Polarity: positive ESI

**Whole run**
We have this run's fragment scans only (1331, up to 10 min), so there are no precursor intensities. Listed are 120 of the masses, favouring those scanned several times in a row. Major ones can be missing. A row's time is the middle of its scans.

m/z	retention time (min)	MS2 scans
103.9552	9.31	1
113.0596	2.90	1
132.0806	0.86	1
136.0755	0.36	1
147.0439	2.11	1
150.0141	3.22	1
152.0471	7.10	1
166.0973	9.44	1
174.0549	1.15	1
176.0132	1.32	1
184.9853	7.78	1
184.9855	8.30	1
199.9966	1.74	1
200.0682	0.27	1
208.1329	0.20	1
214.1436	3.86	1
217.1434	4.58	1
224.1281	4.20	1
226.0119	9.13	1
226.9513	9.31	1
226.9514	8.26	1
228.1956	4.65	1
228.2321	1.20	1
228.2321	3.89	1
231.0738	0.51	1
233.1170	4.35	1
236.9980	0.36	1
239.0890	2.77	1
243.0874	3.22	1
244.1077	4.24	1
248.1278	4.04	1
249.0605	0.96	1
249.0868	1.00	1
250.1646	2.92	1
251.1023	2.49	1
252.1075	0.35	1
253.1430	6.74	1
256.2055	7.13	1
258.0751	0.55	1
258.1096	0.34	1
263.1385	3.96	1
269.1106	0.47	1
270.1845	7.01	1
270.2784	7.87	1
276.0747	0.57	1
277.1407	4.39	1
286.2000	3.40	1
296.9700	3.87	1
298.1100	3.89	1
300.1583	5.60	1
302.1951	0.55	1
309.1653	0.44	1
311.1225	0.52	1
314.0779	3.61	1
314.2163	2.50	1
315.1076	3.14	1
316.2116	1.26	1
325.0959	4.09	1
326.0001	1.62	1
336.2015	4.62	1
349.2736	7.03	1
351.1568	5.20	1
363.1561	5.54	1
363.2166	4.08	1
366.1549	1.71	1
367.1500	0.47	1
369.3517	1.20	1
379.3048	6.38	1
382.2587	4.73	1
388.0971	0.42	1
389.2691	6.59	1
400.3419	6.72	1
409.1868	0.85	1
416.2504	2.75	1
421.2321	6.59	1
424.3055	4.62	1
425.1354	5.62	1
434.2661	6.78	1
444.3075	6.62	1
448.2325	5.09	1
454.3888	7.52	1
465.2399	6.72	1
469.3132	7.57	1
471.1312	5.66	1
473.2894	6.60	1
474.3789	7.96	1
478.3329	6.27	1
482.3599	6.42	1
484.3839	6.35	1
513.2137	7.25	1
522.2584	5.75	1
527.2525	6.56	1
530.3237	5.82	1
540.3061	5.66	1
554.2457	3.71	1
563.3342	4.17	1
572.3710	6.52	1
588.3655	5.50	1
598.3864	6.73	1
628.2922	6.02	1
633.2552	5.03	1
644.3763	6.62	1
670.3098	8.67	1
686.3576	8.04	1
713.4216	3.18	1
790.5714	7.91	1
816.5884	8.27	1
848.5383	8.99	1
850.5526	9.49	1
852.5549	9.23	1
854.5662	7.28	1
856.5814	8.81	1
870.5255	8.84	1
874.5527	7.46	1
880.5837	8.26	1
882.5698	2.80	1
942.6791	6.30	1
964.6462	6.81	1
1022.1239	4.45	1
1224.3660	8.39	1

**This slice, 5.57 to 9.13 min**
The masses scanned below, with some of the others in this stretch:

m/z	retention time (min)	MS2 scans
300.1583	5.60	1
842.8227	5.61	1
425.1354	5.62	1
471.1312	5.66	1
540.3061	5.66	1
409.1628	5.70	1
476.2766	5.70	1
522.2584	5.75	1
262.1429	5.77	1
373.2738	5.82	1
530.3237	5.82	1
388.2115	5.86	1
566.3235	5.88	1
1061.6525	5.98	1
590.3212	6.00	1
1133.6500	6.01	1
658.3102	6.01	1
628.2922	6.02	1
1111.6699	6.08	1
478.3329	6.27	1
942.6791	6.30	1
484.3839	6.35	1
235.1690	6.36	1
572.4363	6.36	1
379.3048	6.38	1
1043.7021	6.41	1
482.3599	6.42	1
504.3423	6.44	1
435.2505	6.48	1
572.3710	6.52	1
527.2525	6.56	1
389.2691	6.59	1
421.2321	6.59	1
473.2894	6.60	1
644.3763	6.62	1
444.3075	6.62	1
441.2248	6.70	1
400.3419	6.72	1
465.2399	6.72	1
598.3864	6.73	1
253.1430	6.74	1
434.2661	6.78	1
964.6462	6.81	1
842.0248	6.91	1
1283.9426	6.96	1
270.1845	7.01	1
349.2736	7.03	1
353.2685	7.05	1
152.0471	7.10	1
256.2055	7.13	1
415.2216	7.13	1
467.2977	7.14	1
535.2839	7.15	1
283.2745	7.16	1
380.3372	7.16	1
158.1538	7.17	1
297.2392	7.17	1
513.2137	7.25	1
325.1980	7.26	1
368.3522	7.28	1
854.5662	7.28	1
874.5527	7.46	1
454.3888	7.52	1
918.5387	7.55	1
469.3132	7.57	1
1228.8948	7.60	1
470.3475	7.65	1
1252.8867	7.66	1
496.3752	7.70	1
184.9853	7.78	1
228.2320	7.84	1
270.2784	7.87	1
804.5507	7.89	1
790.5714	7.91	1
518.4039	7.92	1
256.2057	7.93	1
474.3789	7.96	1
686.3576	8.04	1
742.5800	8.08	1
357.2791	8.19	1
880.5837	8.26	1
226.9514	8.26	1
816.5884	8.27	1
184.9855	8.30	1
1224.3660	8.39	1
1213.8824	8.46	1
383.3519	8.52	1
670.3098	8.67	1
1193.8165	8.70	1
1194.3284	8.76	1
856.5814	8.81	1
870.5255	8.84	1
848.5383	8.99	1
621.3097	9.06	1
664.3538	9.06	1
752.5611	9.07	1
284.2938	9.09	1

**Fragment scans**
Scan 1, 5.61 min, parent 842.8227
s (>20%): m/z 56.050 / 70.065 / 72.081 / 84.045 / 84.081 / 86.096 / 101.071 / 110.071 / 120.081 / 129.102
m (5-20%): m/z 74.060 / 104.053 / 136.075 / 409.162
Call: By mass alone: 86.096 C5H12N+, 84.081 C5H10N+, 84.045 C4H6NO+, 72.081 C4H10N+, 70.065 C4H8N+. Possible markers: 86.096 (leucine or isoleucine immonium), 84.081 (lysine or pipecolate immonium), 84.045 (glutamate or glutamine fragment). No confident formula. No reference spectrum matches.

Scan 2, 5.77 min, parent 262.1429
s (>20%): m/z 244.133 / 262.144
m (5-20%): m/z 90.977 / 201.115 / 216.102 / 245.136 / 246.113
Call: Likely formula C15H19NO3 ([M+H]+, ion C15H20NO3+).
Chance of each structure for C15H19NO3 [M+H]+:
CCN(CC)c1ccc2c(C)c(CO)c(=O)oc2c1 36%
something else 64%

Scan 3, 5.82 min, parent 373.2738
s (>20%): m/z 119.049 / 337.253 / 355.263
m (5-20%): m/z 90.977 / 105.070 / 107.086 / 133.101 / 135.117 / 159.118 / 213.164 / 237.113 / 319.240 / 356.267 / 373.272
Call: Ion formula C24H37O3+; adduct and structure open.

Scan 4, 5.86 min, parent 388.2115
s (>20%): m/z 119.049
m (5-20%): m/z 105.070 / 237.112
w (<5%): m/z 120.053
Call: Tentative composition C22H30NO5+.

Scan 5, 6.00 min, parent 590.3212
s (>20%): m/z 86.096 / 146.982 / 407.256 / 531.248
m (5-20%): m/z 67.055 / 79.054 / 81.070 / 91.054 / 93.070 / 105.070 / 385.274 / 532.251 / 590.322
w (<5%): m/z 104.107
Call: Neutral losses: C3H9N to 531.248. A weak lead: LPC 22:6, C30H50NO7P, [M+Na]+.

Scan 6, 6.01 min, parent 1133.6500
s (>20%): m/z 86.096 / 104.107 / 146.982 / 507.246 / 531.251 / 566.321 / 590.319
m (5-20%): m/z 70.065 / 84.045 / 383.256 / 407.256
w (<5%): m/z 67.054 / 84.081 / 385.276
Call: A weak lead: LPC 21:5, C29H50NO7P, [2M+Na]+. Another ion of the same compound would help confirm this.

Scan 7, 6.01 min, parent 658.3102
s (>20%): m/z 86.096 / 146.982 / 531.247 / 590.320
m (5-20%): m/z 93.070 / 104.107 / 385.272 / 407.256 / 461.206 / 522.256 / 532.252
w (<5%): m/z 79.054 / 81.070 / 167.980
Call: By mass alone: 104.107 C5H14NO+, 93.070 C7H9+, 86.096 C5H12N+. No confident formula. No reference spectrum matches.

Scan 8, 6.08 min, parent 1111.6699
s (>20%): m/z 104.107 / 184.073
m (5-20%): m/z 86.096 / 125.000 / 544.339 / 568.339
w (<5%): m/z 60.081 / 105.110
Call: Comes out with scan 6, and the two masses fit one molecule, C29H50NO7P, as [2M+Na]+ there and [2M+H]+ here. A weak lead: LPC 21:5, C29H50NO7P, [2M+H]+. Another ion of the same compound would help confirm this.

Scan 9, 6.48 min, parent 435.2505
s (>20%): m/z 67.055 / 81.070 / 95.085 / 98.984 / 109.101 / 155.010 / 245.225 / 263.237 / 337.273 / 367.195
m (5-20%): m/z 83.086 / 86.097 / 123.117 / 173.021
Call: Neutral losses: H3PO4 to 337.273. By mass alone: 109.101 C8H13+, 95.085 C7H11+, 83.086 C6H11+, 81.070 C6H9+, 67.055 C5H7+. No confident formula. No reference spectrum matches.

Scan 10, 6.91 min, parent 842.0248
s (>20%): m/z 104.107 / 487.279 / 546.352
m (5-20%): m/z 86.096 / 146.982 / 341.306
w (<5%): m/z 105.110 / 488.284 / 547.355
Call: By mass alone: 104.107 C5H14NO+, 86.096 C5H12N+. Possible markers: 104.107 (choline). No confident formula. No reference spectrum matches.

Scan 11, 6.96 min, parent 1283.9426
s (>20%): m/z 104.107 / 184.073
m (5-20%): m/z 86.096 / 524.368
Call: By mass alone: 104.107 C5H14NO+, 86.096 C5H12N+. Possible markers: 104.107 (choline). No confident formula. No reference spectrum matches.

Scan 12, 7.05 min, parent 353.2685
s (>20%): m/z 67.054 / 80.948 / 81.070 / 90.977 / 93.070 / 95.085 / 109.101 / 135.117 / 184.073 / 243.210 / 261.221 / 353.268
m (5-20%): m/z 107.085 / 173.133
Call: C21H36O4, [M+H]+: MG 18:3 or an isomer (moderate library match).

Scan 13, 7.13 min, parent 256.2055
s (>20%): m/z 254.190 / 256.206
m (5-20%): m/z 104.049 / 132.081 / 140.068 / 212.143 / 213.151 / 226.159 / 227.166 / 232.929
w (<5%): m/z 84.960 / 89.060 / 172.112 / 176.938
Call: Tentative composition C18H26N+.

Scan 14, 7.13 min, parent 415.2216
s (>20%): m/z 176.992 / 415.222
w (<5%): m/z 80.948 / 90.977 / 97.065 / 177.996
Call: [M+Na]+ of C19H37O6P; a weak lead is CPA(16:0/0:0), CCCCCCCCCCCCCCCC(=O)OCC1COP(=O)(O)O1 or something close to it.

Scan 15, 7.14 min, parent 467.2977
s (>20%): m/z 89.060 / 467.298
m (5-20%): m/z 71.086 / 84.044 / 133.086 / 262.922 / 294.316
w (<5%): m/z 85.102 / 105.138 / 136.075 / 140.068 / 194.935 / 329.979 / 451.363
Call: Tentative composition C24H44NaO7+.

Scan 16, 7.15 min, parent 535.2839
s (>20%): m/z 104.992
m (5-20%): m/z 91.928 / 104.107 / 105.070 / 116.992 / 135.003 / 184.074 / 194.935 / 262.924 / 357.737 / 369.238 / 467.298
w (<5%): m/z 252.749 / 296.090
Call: By mass alone: 105.070 C8H9+, 104.107 C5H14NO+. No confident formula. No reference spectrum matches.

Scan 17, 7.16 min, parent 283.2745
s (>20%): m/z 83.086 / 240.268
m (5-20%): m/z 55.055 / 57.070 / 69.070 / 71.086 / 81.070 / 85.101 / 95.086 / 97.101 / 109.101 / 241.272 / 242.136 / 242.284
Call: Neutral losses: HNCO to 240.268. Likely formula C17H34N2O ([M+H]+, ion C17H35N2O+).
Chance of each structure for C17H34N2O [M+H]+:
[(Z)-hexadec-7-enyl]urea, CCCCCCCCC=CCCCCCCNC(N)=O 44%
something else 56%

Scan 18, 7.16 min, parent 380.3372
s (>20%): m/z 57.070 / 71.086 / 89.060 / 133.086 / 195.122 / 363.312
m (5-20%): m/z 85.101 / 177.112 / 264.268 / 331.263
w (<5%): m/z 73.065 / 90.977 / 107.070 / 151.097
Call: [M+NH4]+ of C20H42O5; a weak lead is 3,6,9,12-Tetraoxatetracosan-1-ol, CCCCCCCCCCCCOCCOCCOCCOCCO or something close to it. Class: Organooxygen compounds.

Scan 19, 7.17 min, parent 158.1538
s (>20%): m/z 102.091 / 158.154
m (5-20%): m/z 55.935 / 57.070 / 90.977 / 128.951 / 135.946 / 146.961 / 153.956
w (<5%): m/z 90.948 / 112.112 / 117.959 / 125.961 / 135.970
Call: Neutral losses: C4H8 to 102.091. Likely formula C9H19NO ([M+H]+, ion C9H20NO+).

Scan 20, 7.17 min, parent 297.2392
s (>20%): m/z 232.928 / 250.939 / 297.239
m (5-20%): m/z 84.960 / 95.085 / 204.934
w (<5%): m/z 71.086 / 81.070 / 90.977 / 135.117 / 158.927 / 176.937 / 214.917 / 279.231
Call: Likely inorganic or metal-containing ion.

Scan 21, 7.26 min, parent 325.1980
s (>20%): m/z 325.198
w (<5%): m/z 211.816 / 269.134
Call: Ion formula C16H30NaO5+; adduct and structure open. Another ion of the same compound would help confirm this.

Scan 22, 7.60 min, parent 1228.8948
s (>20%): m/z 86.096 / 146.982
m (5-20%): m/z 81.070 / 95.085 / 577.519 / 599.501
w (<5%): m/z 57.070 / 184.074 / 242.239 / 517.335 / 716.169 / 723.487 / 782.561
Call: By mass alone: 95.085 C7H11+, 86.096 C5H12N+, 81.070 C6H9+. No confident formula. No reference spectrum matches.

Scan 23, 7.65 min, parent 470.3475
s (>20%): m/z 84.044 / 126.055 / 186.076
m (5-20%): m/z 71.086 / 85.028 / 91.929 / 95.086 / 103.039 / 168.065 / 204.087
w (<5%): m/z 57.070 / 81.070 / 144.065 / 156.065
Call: Ion formula C26H48NO6+; adduct and structure open.

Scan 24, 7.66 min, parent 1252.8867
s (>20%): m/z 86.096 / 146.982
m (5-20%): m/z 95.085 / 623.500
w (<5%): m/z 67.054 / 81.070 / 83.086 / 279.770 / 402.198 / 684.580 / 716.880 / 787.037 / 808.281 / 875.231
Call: By mass alone: 95.085 C7H11+, 86.096 C5H12N+. Possible markers: 86.096 (leucine or isoleucine immonium). No confident formula. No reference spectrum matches.

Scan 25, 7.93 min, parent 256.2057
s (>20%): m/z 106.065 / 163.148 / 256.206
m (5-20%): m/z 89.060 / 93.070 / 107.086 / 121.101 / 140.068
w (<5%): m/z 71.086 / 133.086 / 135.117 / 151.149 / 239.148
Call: Ion formula C18H26N+; adduct and structure open.

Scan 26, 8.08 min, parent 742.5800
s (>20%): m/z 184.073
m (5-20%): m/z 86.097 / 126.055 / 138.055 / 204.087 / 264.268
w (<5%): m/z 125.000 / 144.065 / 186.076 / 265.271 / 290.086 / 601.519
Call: By mass alone: 138.055 C7H8NO2+, 126.055 C6H8NO2+, 86.097 C5H12N+. No confident formula. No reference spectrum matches.

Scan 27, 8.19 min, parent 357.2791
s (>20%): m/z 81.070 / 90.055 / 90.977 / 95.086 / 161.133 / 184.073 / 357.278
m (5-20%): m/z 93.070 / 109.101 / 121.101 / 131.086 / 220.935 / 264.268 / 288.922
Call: By mass alone: 161.133 C12H17+, 131.086 C10H11+, 95.086 C7H11+, 90.055 C3H8NO2+, 81.070 C6H9+. No confident formula. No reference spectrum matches.

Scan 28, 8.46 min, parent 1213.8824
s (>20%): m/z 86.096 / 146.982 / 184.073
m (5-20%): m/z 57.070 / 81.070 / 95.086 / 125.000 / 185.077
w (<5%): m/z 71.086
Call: By mass alone: 95.086 C7H11+, 86.096 C5H12N+, 81.070 C6H9+, 57.070 C4H9+. No confident formula. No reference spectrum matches.

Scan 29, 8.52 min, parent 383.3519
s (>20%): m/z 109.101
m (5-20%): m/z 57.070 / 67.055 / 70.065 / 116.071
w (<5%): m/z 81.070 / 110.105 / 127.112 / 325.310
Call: Likely formula C24H46O3 ([M+H]+, ion C24H47O3+).

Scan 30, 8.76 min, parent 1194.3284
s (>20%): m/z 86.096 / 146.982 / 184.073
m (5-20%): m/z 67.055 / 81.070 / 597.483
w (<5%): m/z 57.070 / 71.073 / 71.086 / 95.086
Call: By mass alone: 86.096 C5H12N+, 81.070 C6H9+, 67.055 C5H7+. No confident formula. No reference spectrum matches.

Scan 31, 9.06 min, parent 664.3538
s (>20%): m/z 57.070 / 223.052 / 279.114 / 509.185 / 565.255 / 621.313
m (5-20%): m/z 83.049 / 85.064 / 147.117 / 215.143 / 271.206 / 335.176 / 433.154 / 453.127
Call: By mass alone: 147.117 C11H15+, 83.049 C5H7O+, 57.070 C4H9+. No confident formula. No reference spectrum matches.

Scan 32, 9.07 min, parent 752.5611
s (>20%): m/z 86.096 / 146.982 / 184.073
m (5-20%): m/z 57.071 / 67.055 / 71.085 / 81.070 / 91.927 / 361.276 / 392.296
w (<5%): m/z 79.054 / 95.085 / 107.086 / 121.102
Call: By mass alone: 86.096 C5H12N+, 81.070 C6H9+, 71.085 C5H11+, 67.055 C5H7+, 57.071 C4H9+. Ranked ion formulas (unconfirmed): C50H74NO4+ 0.20. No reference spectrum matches.

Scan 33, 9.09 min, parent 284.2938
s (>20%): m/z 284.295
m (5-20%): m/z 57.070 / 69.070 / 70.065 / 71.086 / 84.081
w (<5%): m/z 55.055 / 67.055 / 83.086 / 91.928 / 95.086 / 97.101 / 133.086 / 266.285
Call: Likely formula C18H37NO ([M+H]+, ion C18H38NO+).
Chance of each structure for C18H37NO [M+H]+:
N-octadecylidenehydroxylamine, CCCCCCCCCCCCCCCCCC=NO 18%
something else 82%

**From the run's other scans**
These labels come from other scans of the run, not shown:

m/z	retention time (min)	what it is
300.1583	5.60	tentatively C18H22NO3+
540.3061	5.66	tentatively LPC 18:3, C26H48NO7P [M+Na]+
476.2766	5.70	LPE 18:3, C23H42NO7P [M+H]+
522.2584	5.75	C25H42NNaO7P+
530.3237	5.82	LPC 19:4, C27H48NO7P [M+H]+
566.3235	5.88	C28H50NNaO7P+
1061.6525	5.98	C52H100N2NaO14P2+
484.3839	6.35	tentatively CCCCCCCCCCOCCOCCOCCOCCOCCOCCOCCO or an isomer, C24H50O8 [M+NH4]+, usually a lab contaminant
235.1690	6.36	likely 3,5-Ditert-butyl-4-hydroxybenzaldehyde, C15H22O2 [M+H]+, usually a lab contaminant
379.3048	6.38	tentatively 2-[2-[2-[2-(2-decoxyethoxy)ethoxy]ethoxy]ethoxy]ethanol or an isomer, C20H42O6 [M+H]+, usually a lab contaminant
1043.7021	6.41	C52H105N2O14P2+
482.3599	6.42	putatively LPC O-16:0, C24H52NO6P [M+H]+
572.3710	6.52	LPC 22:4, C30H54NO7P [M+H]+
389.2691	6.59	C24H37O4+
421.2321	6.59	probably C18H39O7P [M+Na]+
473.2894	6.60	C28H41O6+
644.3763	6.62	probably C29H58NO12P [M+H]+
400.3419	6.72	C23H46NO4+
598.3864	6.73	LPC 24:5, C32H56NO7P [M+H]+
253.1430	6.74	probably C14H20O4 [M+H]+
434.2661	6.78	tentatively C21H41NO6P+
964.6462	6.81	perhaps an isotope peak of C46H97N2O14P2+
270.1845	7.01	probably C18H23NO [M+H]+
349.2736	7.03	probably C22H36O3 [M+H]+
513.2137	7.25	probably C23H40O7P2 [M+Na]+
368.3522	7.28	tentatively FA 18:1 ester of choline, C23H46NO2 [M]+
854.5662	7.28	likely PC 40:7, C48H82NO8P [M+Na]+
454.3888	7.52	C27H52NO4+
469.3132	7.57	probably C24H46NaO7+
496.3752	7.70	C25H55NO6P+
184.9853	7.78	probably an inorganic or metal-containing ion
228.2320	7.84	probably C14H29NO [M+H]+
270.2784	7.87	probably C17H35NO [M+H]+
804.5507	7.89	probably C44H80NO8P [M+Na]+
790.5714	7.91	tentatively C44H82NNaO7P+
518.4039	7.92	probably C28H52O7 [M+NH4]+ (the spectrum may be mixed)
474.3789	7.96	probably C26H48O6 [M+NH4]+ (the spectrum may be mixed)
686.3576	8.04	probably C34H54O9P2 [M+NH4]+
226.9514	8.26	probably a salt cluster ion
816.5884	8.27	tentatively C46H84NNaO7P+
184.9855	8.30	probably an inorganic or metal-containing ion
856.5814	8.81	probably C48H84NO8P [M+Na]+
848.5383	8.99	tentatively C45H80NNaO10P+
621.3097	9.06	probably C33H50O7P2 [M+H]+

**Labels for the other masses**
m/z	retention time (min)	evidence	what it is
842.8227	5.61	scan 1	no label
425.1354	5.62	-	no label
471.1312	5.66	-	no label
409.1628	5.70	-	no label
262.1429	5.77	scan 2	probably C15H19NO3 [M+H]+
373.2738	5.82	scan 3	C24H37O3+
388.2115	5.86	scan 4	tentatively C22H30NO5+
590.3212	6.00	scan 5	tentatively LPC 22:6, C30H50NO7P [M+Na]+
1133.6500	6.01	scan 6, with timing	probably [2M+Na]+ of the molecule that gives 1111.6699 (tentatively LPC 21:5)
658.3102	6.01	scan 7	no label
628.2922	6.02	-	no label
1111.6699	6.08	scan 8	tentatively LPC 21:5, C29H50NO7P [2M+H]+
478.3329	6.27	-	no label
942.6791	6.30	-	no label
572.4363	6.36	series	likely a PEG-type polymer or detergent, one of a series with steps of C2H4O
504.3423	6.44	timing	probably [M+Na]+ of the molecule that gives 482.3599 (putatively LPC O-16:0)
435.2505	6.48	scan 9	no label
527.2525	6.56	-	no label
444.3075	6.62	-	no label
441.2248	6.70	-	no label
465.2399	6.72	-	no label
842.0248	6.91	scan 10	no label
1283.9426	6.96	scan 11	no label
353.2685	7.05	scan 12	tentatively MG 18:3 or an isomer, C21H36O4 [M+H]+
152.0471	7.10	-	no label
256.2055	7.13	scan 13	tentatively C18H26N+
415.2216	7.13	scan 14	tentatively CPA(16:0/0:0) or an isomer, C19H37O6P [M+Na]+
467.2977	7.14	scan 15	tentatively C24H44NaO7+
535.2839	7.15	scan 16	no label
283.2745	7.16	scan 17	probably C17H34N2O [M+H]+
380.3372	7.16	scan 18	tentatively 3,6,9,12-Tetraoxatetracosan-1-ol or an isomer, C20H42O5 [M+NH4]+, usually a lab contaminant
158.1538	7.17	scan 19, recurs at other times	probably C9H19NO [M+H]+ (perhaps background, or a peak's tail)
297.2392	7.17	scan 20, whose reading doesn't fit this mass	no label
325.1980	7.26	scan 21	probably C16H30NaO5+
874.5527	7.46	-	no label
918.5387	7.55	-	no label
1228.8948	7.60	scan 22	no label
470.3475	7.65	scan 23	C26H48NO6+
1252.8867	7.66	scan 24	no label
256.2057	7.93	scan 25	C18H26N+
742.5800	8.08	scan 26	no label
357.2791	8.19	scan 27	no label
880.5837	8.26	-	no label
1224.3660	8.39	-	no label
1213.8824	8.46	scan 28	no label
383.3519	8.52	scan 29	probably C24H46O3 [M+H]+
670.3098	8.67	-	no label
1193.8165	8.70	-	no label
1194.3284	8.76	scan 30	no label
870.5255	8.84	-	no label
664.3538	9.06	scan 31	no label
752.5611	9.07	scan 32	no label
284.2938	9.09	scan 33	probably C18H37NO [M+H]+

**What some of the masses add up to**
- At 6.08 min, 2 masses probably come from one molecule, tentatively LPC 21:5 (C29H50NO7P): 1111.6699 [2M+H]+ and 1133.6500 [2M+Na]+.
- At 6.42 min, 2 masses probably come from one molecule, putatively LPC O-16:0 (C24H52NO6P): 482.3599 [M+H]+ and 504.3423 [M+Na]+.